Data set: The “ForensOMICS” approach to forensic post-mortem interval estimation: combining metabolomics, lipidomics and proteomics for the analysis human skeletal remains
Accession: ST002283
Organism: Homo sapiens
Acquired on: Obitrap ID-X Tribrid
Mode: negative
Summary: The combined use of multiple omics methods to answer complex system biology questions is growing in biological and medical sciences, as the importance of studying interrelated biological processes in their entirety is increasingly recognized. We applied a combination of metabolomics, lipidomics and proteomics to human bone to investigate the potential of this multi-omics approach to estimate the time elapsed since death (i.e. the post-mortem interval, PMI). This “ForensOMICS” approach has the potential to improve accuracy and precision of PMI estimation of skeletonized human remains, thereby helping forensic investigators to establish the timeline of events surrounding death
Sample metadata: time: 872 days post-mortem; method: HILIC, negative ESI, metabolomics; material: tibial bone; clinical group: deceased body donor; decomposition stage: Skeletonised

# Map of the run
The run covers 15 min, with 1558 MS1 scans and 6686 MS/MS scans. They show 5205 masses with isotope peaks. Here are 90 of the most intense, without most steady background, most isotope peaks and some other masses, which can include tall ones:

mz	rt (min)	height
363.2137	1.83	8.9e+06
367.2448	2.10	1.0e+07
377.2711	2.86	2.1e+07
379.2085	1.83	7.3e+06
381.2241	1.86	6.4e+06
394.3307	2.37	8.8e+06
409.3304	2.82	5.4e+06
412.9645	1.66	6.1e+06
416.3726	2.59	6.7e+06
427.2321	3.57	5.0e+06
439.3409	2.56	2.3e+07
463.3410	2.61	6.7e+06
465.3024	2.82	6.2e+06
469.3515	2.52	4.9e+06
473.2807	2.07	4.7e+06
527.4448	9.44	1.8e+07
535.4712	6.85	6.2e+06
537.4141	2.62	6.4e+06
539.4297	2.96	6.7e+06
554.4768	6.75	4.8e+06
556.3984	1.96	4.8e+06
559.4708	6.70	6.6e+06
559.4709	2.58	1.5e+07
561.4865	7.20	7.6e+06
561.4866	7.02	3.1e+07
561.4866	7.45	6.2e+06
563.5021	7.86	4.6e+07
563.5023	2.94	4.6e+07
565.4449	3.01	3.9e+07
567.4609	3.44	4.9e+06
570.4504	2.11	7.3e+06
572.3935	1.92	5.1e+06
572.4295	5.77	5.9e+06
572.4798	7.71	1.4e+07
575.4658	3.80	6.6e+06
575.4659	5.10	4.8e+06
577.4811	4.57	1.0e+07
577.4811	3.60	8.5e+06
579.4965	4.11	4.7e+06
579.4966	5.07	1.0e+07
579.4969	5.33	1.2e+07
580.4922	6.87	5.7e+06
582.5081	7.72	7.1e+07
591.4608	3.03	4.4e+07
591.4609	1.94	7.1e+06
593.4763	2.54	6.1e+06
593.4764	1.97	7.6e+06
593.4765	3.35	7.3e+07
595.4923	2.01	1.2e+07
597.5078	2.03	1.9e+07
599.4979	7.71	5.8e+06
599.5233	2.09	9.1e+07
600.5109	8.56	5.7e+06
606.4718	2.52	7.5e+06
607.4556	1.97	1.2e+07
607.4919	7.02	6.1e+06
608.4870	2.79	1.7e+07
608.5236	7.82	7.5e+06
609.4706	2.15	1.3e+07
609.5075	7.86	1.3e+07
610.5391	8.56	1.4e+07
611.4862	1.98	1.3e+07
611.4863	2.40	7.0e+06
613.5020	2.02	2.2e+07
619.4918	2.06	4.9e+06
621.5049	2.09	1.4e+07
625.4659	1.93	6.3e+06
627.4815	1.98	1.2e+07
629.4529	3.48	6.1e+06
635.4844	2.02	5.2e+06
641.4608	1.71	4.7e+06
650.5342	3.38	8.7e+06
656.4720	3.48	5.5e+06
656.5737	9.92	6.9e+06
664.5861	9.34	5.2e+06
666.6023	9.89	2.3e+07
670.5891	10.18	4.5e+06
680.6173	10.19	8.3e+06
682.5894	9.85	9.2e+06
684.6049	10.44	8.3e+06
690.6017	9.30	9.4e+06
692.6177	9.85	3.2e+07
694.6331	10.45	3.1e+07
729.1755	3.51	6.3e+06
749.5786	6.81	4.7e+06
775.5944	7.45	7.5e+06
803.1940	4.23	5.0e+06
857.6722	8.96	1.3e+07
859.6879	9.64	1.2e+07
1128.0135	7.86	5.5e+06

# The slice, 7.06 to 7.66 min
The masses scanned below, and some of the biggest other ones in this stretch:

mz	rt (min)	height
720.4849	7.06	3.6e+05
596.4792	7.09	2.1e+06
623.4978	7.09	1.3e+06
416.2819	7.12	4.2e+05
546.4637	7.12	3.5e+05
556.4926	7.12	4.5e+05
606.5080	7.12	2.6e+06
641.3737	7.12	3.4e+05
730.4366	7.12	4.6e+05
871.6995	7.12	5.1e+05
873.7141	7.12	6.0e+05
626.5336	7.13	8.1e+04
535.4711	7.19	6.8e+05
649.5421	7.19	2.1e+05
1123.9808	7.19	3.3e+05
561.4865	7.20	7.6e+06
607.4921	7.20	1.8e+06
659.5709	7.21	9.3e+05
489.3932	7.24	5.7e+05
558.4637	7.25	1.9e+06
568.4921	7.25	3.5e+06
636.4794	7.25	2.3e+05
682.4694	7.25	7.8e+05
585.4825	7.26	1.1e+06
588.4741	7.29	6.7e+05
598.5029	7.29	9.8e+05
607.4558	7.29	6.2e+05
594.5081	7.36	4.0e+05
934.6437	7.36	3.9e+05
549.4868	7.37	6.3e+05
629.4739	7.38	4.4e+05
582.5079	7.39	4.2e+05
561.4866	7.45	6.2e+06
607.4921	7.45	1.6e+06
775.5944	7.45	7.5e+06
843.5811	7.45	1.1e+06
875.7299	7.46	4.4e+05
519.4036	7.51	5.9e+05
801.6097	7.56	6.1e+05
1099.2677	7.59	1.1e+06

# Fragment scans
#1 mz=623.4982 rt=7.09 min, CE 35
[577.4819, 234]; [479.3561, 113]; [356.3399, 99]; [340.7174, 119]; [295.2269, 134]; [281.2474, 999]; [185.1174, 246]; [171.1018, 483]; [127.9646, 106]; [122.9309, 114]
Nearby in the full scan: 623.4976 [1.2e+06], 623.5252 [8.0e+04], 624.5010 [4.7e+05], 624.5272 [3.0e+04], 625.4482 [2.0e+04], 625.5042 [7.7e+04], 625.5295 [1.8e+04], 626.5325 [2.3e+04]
Ranked ion formulas (unconfirmed): C36H67N2O6- 0.30.

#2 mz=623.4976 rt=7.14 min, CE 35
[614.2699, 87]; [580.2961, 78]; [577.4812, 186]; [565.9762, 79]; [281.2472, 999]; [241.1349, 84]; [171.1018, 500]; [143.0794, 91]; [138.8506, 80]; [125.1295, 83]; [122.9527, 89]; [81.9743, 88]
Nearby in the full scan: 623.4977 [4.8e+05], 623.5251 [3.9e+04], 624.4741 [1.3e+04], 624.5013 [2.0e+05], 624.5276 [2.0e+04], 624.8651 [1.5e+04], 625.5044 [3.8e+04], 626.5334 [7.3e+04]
Ranked ion formulas (unconfirmed): C36H67N2O6- 0.34.

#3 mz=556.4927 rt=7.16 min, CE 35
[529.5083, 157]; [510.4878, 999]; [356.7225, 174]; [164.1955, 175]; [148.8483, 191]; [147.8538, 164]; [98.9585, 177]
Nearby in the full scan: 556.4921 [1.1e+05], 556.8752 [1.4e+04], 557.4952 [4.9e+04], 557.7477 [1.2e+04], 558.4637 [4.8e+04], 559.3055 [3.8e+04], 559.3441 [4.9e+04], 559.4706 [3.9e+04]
Best ion formula, uncertain: C33H66NO5-.

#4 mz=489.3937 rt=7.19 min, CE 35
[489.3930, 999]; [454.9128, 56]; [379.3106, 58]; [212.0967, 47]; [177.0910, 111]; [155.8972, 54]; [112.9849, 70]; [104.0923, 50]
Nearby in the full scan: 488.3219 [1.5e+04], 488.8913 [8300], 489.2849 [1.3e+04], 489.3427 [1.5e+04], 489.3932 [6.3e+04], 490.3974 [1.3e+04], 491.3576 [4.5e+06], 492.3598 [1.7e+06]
Composition C31H53O4-; not identified further. A better scan would help confirm this.

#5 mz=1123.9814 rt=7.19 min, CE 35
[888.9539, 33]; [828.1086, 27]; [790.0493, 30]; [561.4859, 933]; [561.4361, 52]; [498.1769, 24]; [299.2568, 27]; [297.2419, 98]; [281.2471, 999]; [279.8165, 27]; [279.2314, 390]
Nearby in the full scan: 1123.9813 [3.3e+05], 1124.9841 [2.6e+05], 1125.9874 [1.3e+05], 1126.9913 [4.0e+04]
Best ion formula, uncertain: C72H131O8-. (p = 0.86).
Fragment ions: 279.2314 C18H31O2- | 281.2471 C18H33O2- | 297.2419 C18H33O3-

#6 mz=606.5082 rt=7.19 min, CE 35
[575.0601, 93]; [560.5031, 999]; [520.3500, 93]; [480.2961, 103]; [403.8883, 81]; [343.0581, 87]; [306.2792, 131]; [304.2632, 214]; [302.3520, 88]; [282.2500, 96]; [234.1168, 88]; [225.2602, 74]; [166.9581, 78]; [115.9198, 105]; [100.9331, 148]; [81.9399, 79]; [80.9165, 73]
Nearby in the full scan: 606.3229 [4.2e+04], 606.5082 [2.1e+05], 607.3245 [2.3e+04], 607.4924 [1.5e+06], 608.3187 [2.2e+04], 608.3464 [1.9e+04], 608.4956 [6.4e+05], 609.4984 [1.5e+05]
Best ion formula, uncertain: C37H68NO5-. (p = 0.78).
Fragment ions: 304.2632 C20H34NO- | 306.2792 C20H36NO- | 560.5031 C36H66NO3- (CH2O2 lost)

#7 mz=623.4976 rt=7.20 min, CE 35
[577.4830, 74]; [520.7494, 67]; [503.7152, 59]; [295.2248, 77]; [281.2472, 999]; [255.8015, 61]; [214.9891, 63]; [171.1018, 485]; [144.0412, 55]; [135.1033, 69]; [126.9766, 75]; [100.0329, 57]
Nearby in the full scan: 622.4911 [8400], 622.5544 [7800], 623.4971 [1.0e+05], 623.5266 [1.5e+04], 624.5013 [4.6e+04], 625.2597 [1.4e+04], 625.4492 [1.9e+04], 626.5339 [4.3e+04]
Appears at about the same time as scan 6, and together they fit one molecule, C36H67NO3, as [M+HCOO]- there and [M+NO3]- here. Going by this scan only: Ranked ion formulas (unconfirmed): C36H67N2O6- 0.30.

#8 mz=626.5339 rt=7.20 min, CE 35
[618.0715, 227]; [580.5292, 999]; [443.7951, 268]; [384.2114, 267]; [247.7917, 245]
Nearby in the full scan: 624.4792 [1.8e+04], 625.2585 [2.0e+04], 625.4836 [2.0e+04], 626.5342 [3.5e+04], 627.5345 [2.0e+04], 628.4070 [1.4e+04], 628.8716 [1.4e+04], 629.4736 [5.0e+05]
Best ion formula, uncertain: C37H72NO6-.

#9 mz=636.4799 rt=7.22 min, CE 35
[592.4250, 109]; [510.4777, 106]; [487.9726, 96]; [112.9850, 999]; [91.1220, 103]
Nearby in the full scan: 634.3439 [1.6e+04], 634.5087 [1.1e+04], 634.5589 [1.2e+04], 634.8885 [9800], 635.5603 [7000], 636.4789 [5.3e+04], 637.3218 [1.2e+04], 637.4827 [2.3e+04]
Best ion formula, uncertain: C35H67NNaO7-. This ion alone may not settle the call. (p = 0.77).
Fragment ions: 112.9850 C2H2NaO4-

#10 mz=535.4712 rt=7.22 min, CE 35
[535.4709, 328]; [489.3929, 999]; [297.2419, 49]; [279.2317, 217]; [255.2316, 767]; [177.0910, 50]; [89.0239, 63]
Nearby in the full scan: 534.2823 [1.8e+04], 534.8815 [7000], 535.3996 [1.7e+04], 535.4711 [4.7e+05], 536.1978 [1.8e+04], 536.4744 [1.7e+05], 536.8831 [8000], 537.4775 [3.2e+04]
Composition C34H63O4-; not identified further.

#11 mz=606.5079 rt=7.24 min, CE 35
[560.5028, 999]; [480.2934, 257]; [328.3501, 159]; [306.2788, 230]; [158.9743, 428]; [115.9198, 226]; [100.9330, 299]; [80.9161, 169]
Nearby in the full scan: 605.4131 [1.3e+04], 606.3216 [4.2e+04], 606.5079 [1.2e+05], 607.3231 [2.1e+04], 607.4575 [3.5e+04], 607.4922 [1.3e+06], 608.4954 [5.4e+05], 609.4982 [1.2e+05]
Composition C37H68NO5-; not identified further. Much of the strong signal is not assigned to this ion.

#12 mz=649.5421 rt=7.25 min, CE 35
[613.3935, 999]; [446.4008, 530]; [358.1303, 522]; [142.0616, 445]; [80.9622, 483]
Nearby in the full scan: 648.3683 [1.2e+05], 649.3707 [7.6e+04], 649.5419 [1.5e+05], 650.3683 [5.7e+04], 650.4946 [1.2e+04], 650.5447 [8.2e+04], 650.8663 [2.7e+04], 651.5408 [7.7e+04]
Best ion formula, uncertain: C40H73O6-. This ion alone may not settle the call. Much of the strong signal is not assigned to this ion.

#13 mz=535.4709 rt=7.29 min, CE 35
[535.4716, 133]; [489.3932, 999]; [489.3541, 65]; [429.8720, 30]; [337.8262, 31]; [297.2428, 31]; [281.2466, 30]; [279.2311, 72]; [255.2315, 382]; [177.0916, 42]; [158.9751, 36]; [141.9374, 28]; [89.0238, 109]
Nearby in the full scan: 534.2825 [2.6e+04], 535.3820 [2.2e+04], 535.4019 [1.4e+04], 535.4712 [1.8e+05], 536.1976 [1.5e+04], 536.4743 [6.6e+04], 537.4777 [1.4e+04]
Best ion formula, uncertain: C34H63O4-. This ion alone may not settle the call. Much of the strong signal is not assigned to this ion.

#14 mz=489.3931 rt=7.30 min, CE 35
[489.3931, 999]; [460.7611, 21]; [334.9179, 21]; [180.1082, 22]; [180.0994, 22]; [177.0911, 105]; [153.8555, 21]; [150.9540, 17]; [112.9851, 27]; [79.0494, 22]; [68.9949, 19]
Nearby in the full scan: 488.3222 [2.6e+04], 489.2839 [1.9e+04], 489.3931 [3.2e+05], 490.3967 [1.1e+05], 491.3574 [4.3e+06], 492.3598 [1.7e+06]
Best ion formula, uncertain: C31H53O4-.

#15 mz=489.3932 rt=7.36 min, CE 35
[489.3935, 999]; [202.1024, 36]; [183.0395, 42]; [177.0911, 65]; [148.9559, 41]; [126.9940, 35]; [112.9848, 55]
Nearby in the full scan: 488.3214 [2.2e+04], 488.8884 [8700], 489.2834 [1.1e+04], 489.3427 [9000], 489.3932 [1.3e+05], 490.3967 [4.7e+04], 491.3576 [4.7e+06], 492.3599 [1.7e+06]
Best ion formula, uncertain: C31H53O4-. A better scan would help confirm this.

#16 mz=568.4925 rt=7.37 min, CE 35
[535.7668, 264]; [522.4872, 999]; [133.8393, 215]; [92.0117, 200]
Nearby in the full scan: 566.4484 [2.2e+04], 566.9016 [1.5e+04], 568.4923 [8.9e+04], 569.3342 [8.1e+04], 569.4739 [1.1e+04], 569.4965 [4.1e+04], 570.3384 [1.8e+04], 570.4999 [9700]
Best ion formula, uncertain: C34H66NO5-. (p = 0.89).
Fragment ions: 522.4872 C33H64NO3- (CH2O2 lost)

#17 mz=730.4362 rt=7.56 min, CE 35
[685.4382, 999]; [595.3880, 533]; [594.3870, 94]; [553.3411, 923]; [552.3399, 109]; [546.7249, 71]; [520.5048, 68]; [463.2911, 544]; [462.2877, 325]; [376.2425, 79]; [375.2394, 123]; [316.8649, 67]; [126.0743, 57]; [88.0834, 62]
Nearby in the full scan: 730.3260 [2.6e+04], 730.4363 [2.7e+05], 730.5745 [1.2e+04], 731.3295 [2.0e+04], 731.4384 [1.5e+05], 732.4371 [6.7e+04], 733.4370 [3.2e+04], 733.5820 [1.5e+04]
Ranked ion formulas (unconfirmed): C37H64NO13- 0.22.

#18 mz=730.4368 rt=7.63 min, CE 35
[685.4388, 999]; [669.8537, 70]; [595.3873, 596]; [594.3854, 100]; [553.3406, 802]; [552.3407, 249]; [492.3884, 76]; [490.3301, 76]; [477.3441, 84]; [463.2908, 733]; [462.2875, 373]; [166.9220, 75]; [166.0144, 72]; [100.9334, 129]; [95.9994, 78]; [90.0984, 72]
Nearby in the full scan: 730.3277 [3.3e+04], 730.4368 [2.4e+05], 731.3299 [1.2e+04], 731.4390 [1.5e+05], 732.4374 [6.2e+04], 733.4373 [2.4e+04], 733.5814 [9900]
Ranked ion formulas (unconfirmed): C37H64NO13- 0.21.

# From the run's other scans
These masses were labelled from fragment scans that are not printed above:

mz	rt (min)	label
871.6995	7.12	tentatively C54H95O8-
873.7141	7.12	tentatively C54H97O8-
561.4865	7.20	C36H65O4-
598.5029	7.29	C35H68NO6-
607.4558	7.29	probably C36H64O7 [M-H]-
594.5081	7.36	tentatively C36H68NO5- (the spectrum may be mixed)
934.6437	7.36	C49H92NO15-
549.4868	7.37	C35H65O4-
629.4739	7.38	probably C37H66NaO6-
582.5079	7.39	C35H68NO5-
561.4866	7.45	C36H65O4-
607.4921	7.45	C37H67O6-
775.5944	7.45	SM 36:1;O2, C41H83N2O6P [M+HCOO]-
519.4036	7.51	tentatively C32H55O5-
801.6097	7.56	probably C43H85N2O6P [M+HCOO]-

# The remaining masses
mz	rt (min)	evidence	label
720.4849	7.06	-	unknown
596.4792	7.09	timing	probably [M+Cl]- of the molecule that gives 606.5080 (tentatively C36H67NO3)
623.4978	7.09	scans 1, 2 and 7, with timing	probably [M+NO3]- of the molecule that gives 606.5080 (tentatively C36H67NO3)
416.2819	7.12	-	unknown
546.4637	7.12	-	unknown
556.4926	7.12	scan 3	tentatively C33H66NO5-
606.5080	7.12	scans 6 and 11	tentatively C37H68NO5-, which with 596.4792 and 623.4978 fits [M+HCOO]- of C36H67NO3
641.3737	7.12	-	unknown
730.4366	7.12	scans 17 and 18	unknown
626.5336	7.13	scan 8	tentatively C37H72NO6-
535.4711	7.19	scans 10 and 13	probably C34H63O4-
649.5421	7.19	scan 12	tentatively C40H73O6- (the spectrum may be mixed)
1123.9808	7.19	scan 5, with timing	probably [2M-H]- of the molecule that gives 561.4865 (C36H66O4)
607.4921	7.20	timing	probably [M+HCOO]- of the molecule that gives 561.4865 (C36H66O4)
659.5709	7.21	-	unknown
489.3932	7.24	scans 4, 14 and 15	probably C31H53O4-
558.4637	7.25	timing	probably [M+Cl]- of the molecule that gives 568.4921 (tentatively C33H65NO3)
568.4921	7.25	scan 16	tentatively C34H66NO5-, which with 558.4637, 585.4825 and 636.4794 fits [M+HCOO]- of C33H65NO3
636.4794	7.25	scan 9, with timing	probably [M+HCOO+HCOONa]- of the molecule that gives 568.4921 (tentatively C33H65NO3)
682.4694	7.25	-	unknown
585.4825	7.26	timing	probably [M+NO3]- of the molecule that gives 568.4921 (tentatively C33H65NO3)
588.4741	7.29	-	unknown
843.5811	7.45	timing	probably [M+HCOO+HCOONa]- of the molecule that gives 775.5944 (SM 36:1;O2)
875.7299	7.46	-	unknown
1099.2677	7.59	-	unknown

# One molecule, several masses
- At 7.12 min, 3 masses probably come from one molecule, C36H67NO3: 606.5080 [M+HCOO]-, 596.4792 [M+Cl]- and 623.4978 [M+NO3]-.
- At 7.20 min, 3 masses probably come from one molecule, C36H66O4: 561.4865 [M-H]-, 607.4921 [M+HCOO]- and 1123.9808 [2M-H]-.
- At 7.25 min, 4 masses probably come from one molecule, C33H65NO3: 568.4921 [M+HCOO]-, 558.4637 [M+Cl]-, 585.4825 [M+NO3]- and 636.4794 [M+HCOO+HCOONa]-.
- At 7.45 min, 2 masses probably come from one molecule, SM 36:1;O2 (C41H83N2O6P): 775.5944 [M+HCOO]- and 843.5811 [M+HCOO+HCOONa]-.